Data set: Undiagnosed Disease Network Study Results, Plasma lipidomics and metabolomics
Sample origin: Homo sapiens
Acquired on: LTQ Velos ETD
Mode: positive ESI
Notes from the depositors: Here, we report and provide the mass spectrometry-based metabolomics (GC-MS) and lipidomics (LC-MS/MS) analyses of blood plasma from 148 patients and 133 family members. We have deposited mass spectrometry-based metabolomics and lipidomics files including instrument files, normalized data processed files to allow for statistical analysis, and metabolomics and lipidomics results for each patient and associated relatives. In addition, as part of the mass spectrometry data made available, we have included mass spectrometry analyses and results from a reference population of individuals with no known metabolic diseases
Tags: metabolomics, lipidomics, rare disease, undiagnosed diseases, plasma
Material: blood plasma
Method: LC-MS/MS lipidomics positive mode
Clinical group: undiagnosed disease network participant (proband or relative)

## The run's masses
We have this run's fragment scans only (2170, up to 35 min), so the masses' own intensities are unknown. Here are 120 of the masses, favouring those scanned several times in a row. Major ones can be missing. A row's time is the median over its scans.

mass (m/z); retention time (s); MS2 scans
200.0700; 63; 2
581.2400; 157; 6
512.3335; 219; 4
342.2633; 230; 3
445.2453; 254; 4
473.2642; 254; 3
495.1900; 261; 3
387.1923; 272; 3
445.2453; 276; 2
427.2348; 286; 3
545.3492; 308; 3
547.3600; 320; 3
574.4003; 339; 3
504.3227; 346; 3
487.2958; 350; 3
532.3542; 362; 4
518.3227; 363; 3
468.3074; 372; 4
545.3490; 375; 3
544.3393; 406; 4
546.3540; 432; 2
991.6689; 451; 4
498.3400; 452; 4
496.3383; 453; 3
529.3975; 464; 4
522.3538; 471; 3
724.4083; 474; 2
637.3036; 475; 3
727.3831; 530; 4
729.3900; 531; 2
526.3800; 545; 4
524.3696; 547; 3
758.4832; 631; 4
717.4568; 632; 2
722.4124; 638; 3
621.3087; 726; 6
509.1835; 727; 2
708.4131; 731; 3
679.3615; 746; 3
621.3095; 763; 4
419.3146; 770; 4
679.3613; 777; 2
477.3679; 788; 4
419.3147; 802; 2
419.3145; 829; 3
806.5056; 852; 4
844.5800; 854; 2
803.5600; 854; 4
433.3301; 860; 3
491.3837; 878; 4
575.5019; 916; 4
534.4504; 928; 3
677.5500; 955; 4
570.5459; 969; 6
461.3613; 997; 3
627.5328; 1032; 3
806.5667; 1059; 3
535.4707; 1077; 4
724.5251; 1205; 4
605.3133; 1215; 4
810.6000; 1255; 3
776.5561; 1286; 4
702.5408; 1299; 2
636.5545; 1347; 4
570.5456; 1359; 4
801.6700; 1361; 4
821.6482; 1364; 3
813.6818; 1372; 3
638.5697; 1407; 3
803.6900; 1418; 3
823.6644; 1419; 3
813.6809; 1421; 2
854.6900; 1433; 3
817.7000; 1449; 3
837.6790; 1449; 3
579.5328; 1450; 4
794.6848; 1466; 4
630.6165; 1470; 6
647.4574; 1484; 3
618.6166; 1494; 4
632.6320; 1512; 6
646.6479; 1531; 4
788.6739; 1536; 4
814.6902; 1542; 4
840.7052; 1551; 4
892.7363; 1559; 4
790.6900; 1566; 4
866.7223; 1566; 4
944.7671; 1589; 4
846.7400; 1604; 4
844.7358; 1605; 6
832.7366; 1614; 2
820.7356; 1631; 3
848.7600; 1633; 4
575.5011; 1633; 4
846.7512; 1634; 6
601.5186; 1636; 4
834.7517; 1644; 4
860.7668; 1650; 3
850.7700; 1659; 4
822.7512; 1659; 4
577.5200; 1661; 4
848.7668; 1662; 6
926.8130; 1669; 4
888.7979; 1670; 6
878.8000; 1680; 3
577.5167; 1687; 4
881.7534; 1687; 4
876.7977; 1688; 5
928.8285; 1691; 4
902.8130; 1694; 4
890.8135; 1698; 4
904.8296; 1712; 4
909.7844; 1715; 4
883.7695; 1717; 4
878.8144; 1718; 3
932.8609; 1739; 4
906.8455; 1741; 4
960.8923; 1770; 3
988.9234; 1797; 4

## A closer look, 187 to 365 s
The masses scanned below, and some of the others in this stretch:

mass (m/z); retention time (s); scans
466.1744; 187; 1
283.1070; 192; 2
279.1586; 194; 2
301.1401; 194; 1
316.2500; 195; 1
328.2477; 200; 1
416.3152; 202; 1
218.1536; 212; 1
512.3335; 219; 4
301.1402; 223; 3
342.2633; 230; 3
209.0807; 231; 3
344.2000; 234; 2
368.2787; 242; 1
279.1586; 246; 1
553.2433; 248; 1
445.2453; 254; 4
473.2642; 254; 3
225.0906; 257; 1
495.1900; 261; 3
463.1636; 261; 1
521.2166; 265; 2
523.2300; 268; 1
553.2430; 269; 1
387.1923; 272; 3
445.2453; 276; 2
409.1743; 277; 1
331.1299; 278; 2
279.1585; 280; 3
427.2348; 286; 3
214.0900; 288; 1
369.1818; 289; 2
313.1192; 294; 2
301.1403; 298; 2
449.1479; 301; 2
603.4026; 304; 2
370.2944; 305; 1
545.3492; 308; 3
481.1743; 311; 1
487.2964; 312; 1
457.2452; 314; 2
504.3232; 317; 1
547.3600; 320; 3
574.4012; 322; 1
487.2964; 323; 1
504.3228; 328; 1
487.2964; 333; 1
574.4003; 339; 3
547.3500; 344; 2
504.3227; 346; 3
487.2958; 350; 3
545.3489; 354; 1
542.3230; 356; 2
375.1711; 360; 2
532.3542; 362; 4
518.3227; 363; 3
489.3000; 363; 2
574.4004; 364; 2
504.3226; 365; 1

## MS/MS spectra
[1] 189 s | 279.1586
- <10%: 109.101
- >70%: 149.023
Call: Tentatively Dibutyl phthalate, CCCCOC(=O)c1ccccc1C(=O)OCCCC or a related isomer (C16H22O4, [M+H]+).
Fragment ions:
  149.023 = C8H5O3+

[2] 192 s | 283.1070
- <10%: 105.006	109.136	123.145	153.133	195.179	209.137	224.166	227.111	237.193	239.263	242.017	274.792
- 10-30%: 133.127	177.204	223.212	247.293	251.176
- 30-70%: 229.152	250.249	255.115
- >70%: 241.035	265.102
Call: Ion formula probably C16H15N2O3+. This scan alone may not settle the call. Some main peaks are unassigned, so the spectrum may be mixed.

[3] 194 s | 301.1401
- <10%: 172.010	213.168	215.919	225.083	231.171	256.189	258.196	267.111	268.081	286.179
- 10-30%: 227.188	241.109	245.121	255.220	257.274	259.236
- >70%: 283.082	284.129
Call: The ion is C16H22NaO4+. This ion alone may not settle the call.

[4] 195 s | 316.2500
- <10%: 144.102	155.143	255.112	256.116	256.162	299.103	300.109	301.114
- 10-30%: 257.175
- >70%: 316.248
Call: Small ions: 155.143 C10H19O+, 144.102 C7H14NO2+.

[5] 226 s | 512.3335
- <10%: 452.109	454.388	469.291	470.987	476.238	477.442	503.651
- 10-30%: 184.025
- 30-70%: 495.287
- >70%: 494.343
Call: Ion formula probably C24H51NO8P+. This scan alone may not settle the call. Some main peaks are unassigned, so the spectrum may be mixed.

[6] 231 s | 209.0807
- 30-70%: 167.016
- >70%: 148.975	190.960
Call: Likely calcium adduct ion: CaC5H17N2O4+. This scan alone may not settle the call.

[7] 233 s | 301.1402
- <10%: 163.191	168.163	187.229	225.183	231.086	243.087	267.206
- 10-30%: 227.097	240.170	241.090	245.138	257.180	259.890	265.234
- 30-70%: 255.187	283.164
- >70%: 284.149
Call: Ion formula probably C16H22NaO4+. This scan alone may not settle the call.

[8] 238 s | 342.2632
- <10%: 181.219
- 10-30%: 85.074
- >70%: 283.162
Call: Ion formula probably C19H36NO4+. This scan alone may not settle the call. Some main peaks are unassigned, so the spectrum may be mixed.

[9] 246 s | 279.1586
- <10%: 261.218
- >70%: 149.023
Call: Tentatively Dibutyl phthalate, CCCCOC(=O)c1ccccc1C(=O)OCCCC or a related isomer (C16H22O4, [M+H]+). Class: Benzene and substituted derivatives.
Fragment ions:
  149.023 = C8H5O3+

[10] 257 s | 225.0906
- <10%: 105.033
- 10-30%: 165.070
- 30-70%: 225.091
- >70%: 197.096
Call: Tentatively methyl 2-hydroxy-2,2-diphenylacetate, COC(=O)C(O)(c1ccccc1)c1ccccc1 (C15H14O3, [M+H-H2O]+).
Chance of each structure for C15H14O3 [M+H-H2O]+:
  methyl 2-hydroxy-2,2-diphenylacetate, COC(=O)C(O)(c1ccccc1)c1ccccc1, p=0.69
  something else, p=0.31
Fragment ions:
  105.033 = C7H5O+
  165.070 = C13H9+ (C2H4O2 lost)
  197.096 = C14H13O+ (CO lost)
  225.091 = C15H13O2+ precursor

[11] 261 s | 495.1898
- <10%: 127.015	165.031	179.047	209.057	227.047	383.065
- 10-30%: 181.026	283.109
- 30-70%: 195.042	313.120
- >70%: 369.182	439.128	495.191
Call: Precursor loses C4H8 to 439.128. Candidate ion formulas, none certain: C21H37O9P2+, score 0.80. If right, neutral C21H36O9P2, [M+H]+. If C21H37O9P2+: fragments: 439.128 C17H29O9P2+, 383.065 C13H21O9P2+, 369.182 C19H30O5P+, 313.120 C15H22O5P+, 283.109 C14H20O4P+, 227.047 C10H12O4P+, 209.057 C7H14O5P+, 195.042 C6H12O5P+, 181.026 C5H10O5P+, 179.047 C6H12O4P+, 127.015 C2H8O4P+.

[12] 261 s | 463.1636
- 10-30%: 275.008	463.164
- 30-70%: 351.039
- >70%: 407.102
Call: Precursor loses C4H8 to 407.102. Candidate ion formulas, none certain: C20H33O8P2+, score 0.33.

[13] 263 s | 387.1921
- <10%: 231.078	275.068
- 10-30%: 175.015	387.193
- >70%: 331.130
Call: Precursor loses C4H8 to 331.130. Candidate ion formulas, none certain: C19H32O6P+, score 0.56; C24H28NaO3+, score 0.09. If right, neutral C19H31O6P, [M+H]+. If C19H32O6P+: peaks explained: 331.130 C15H24O6P+, 275.068 C11H16O6P+, 231.078 C10H16O4P+, 175.015 C6H8O4P+.

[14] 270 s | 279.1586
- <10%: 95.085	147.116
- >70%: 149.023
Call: Tentatively Dibutyl phthalate, CCCCOC(=O)c1ccccc1C(=O)OCCCC or a related isomer (C16H22O4, [M+H]+). Class: Benzene and substituted derivatives.
Fragment ions:
  149.023 = C8H5O3+

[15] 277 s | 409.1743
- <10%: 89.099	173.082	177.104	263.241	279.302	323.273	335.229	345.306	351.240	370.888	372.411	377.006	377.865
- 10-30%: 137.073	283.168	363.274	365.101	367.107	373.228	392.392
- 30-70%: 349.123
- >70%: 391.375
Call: Ion formula probably C23H25N2O5+. This scan alone may not settle the call.

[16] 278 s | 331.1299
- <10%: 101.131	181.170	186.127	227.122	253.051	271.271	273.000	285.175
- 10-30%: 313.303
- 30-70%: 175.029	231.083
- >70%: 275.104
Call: Ion formula probably C18H15N6O+. May be an in-source fragment.
Fragment ions:
  275.104 = C15H11N6+ (C3H4O lost)

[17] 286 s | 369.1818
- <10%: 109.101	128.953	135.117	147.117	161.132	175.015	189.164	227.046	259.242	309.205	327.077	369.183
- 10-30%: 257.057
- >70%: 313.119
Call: Ion formula probably C21H25N2O4+. This scan alone may not settle the call.

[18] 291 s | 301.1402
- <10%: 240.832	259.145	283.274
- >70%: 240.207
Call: The ion is C16H22NaO4+. This ion alone may not settle the call.

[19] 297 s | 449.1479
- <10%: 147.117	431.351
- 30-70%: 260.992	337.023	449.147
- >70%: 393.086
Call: Precursor loses C4H8 to 393.086. Small ions: 147.117 C11H15+. Candidate ion formulas, none certain: C19H31O8P2+, score 0.31; C24H27NaO5P+, score 0.12.

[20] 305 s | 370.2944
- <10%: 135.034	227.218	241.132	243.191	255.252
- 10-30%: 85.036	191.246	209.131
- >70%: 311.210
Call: Ion formula probably C21H40NO4+.

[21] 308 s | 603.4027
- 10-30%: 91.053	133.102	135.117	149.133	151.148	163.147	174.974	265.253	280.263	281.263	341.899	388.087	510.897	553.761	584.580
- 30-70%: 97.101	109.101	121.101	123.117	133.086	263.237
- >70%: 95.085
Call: Small ions: 151.148 C11H19+, 149.133 C11H17+, 135.117 C10H15+, 133.086 C6H13O3+, 123.117 C9H15+, 121.101 C9H13+, 109.101 C8H13+, 97.101 C7H13+, 95.085 C7H11+.

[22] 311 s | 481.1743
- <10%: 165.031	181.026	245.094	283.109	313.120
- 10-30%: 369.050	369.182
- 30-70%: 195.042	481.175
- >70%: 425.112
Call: Precursor loses C4H8 to 425.112. Candidate ion formulas, none certain: C20H35O9P2+, score 0.29.

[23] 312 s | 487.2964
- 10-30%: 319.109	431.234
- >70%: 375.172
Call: Tentatively CC(C)(C)c1cc2c(c(C(C)(C)C)c1)OP(=O)(O)Oc1c(cc(C(C)(C)C)cc1C(C)(C)C)C2 (C29H43O4P, [M+H]+). Class: Organic phosphoric acids and derivatives.
Chance of each structure for C29H43O4P [M+H]+:
  CC(C)(C)c1cc2c(c(C(C)(C)C)c1)OP(=O)(O)Oc1c(cc(C(C)(C)C)cc1C(C)(C)C)C2, p=0.54
  CC(C)(C)c1ccc2c(C(C)(C)C)c1Cc1c(C(C)(C)C)ccc(c1C(C)(C)C)OP(=O)(O)O2, p=0.04
  COP1(=O)Oc2c(cc(C(C)(C)C)cc2C(C)(C)C)-c2cc(C(C)(C)C)cc(C(C)(C)C)c2O1, p=0.04
  CC(C)(C)c1cc2c(c(C(C)(C)C)c1)Cc1c(cc(C(C)(C)C)cc1C(C)(C)C)OP(=O)(O)O2, p=0.04
  something else, p=0.34
Fragment ions:
  319.109 = C17H20O4P+
  375.172 = C21H28O4P+
  431.234 = C25H36O4P+ (C4H8 lost)

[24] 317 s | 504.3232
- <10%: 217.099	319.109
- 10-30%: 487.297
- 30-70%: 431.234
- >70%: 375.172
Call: Appears at about the same time as scan 23, and together they fit one molecule, C29H43O4P, as [M+H]+ there and [M+NH4]+ here. So this ion is probably C29H47NO4P+.
Chance of each structure for C29H43O4P [M+NH4]+:
  CC(C)(C)c1cc2c(c(C(C)(C)C)c1)OP(=O)(O)Oc1c(cc(C(C)(C)C)cc1C(C)(C)C)C2, p=0.47
  something else, p=0.53
Fragment ions:
  319.109 = C17H20O4P+
  375.172 = C21H28O4P+
  431.234 = C25H36O4P+ (C4H11N lost)
  487.297 = C29H44O4P+ (NH3 lost)

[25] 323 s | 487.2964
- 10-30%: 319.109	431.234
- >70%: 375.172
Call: Tentatively CC(C)(C)c1cc2c(c(C(C)(C)C)c1)OP(=O)(O)Oc1c(cc(C(C)(C)C)cc1C(C)(C)C)C2 (C29H43O4P, [M+H]+). Class: Organic phosphoric acids and derivatives.
Chance of each structure for C29H43O4P [M+H]+:
  CC(C)(C)c1cc2c(c(C(C)(C)C)c1)OP(=O)(O)Oc1c(cc(C(C)(C)C)cc1C(C)(C)C)C2, p=0.54
  CC(C)(C)c1ccc2c(C(C)(C)C)c1Cc1c(C(C)(C)C)ccc(c1C(C)(C)C)OP(=O)(O)O2, p=0.04
  COP1(=O)Oc2c(cc(C(C)(C)C)cc2C(C)(C)C)-c2cc(C(C)(C)C)cc(C(C)(C)C)c2O1, p=0.04
  CC(C)(C)c1cc2c(c(C(C)(C)C)c1)Cc1c(cc(C(C)(C)C)cc1C(C)(C)C)OP(=O)(O)O2, p=0.04
  something else, p=0.34
Fragment ions:
  319.109 = C17H20O4P+
  375.172 = C21H28O4P+
  431.234 = C25H36O4P+ (C4H8 lost)

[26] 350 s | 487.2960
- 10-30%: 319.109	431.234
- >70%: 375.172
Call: Tentatively CC(C)(C)c1cc2c(c(C(C)(C)C)c1)OP(=O)(O)Oc1c(cc(C(C)(C)C)cc1C(C)(C)C)C2 (C29H43O4P, [M+H]+). Class: Organic phosphoric acids and derivatives.
Chance of each structure for C29H43O4P [M+H]+:
  CC(C)(C)c1cc2c(c(C(C)(C)C)c1)OP(=O)(O)Oc1c(cc(C(C)(C)C)cc1C(C)(C)C)C2, p=0.54
  CC(C)(C)c1ccc2c(C(C)(C)C)c1Cc1c(C(C)(C)C)ccc(c1C(C)(C)C)OP(=O)(O)O2, p=0.04
  COP1(=O)Oc2c(cc(C(C)(C)C)cc2C(C)(C)C)-c2cc(C(C)(C)C)cc(C(C)(C)C)c2O1, p=0.04
  CC(C)(C)c1cc2c(c(C(C)(C)C)c1)Cc1c(cc(C(C)(C)C)cc1C(C)(C)C)OP(=O)(O)O2, p=0.04
  something else, p=0.34
Fragment ions:
  319.109 = C17H20O4P+
  375.172 = C21H28O4P+
  431.234 = C25H36O4P+ (C4H8 lost)

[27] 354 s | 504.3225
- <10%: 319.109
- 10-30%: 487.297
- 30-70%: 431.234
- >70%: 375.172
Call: Appears at about the same time as scan 26, and the two masses fit one molecule, C29H43O4P, as [M+H]+ there and [M+NH4]+ here. The ion is then C29H47NO4P+.
Chance of each structure for C29H43O4P [M+NH4]+:
  CC(C)(C)c1cc2c(c(C(C)(C)C)c1)OP(=O)(O)Oc1c(cc(C(C)(C)C)cc1C(C)(C)C)C2, p=0.47
  something else, p=0.53
Fragment ions:
  319.109 = C17H20O4P+
  375.172 = C21H28O4P+
  431.234 = C25H36O4P+ (C4H11N lost)
  487.297 = C29H44O4P+ (NH3 lost)

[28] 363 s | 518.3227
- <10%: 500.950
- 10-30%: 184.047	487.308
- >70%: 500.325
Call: The ion is C26H49NO7P+. This scan alone may not settle the call. Some main peaks are unassigned, so the spectrum may be mixed.

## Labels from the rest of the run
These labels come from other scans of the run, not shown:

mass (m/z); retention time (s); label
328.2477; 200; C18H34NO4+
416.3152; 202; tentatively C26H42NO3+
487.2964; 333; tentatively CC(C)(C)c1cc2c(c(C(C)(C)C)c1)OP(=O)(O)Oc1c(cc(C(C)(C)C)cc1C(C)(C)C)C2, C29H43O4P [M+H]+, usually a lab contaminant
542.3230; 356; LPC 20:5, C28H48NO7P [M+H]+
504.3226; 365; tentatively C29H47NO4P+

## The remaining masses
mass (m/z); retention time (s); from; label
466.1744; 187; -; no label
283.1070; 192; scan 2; tentatively C16H15N2O3+ (the spectrum may be mixed)
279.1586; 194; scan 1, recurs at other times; tentatively Dibutyl phthalate or an isomer, C16H22O4 [M+H]+, usually a lab contaminant (perhaps background, or a peak's tail)
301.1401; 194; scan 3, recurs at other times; probably C16H22NaO4+ (perhaps background, or a peak's tail)
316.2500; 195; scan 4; no label
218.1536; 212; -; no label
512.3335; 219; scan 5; tentatively C24H51NO8P+ (the spectrum may be mixed)
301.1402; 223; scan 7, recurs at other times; tentatively C16H22NaO4+ (perhaps background, or a peak's tail)
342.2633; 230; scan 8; tentatively C19H36NO4+ (the spectrum may be mixed)
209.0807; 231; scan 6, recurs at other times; probably a calcium adduct ion (perhaps background, or a peak's tail)
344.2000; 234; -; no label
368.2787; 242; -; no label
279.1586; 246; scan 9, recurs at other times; tentatively Dibutyl phthalate or an isomer, C16H22O4 [M+H]+, usually a lab contaminant (perhaps background, or a peak's tail)
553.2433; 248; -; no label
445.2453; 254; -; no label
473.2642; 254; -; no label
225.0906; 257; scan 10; tentatively methyl 2-hydroxy-2,2-diphenylacetate, C15H14O3 [M+H-H2O]+
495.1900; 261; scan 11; no label
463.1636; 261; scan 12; no label
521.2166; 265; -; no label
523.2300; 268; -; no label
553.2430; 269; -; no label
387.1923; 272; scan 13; no label
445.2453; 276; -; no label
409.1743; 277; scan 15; tentatively C23H25N2O5+
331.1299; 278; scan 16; tentatively C18H15N6O+
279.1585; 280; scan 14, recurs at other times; tentatively Dibutyl phthalate or an isomer, C16H22O4 [M+H]+, usually a lab contaminant (perhaps background, or a peak's tail)
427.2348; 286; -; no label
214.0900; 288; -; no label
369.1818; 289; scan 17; tentatively C21H25N2O4+
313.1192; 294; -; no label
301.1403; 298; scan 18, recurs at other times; probably C16H22NaO4+ (perhaps background, or a peak's tail)
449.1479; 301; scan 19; no label
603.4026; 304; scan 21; no label
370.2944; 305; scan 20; tentatively C21H40NO4+
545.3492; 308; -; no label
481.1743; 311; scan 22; no label
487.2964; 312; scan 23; tentatively CC(C)(C)c1cc2c(c(C(C)(C)C)c1)OP(=O)(O)Oc1c(cc(C(C)(C)C)cc1C(C)(C)C)C2, C29H43O4P [M+H]+, usually a lab contaminant
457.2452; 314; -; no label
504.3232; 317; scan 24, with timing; probably [M+NH4]+ of the molecule that gives 487.2964 (C29H43O4P), usually a lab contaminant
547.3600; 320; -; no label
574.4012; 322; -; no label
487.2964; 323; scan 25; tentatively CC(C)(C)c1cc2c(c(C(C)(C)C)c1)OP(=O)(O)Oc1c(cc(C(C)(C)C)cc1C(C)(C)C)C2, C29H43O4P [M+H]+, usually a lab contaminant
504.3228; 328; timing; probably [M+NH4]+ of the molecule that gives 487.2964 (C29H43O4P), usually a lab contaminant
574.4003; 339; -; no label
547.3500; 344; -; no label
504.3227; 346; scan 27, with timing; probably [M+NH4]+ of the molecule that gives 487.2958 (C29H43O4P), usually a lab contaminant
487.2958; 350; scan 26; tentatively CC(C)(C)c1cc2c(c(C(C)(C)C)c1)OP(=O)(O)Oc1c(cc(C(C)(C)C)cc1C(C)(C)C)C2, C29H43O4P [M+H]+, usually a lab contaminant
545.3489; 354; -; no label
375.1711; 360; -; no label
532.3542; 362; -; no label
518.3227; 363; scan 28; probably C26H49NO7P+ (the spectrum may be mixed)
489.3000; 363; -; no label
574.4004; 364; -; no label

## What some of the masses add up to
- At 312 s, 2 masses probably come from one molecule, tentatively CC(C)(C)c1cc2c(c(C(C)(C)C)c1)OP(=O)(O)Oc1c(cc(C(C)(C)C)cc1C(C)(C)C)C2 (C29H43O4P), usually a lab contaminant: 487.2964 [M+H]+ and 504.3232 [M+NH4]+.
- At 323 s, 2 masses probably come from one molecule, tentatively CC(C)(C)c1cc2c(c(C(C)(C)C)c1)OP(=O)(O)Oc1c(cc(C(C)(C)C)cc1C(C)(C)C)C2 (C29H43O4P), usually a lab contaminant: 487.2964 [M+H]+ and 504.3228 [M+NH4]+.
- At 350 s, 2 masses probably come from one molecule, tentatively CC(C)(C)c1cc2c(c(C(C)(C)C)c1)OP(=O)(O)Oc1c(cc(C(C)(C)C)cc1C(C)(C)C)C2 (C29H43O4P), usually a lab contaminant: 487.2958 [M+H]+ and 504.3227 [M+NH4]+.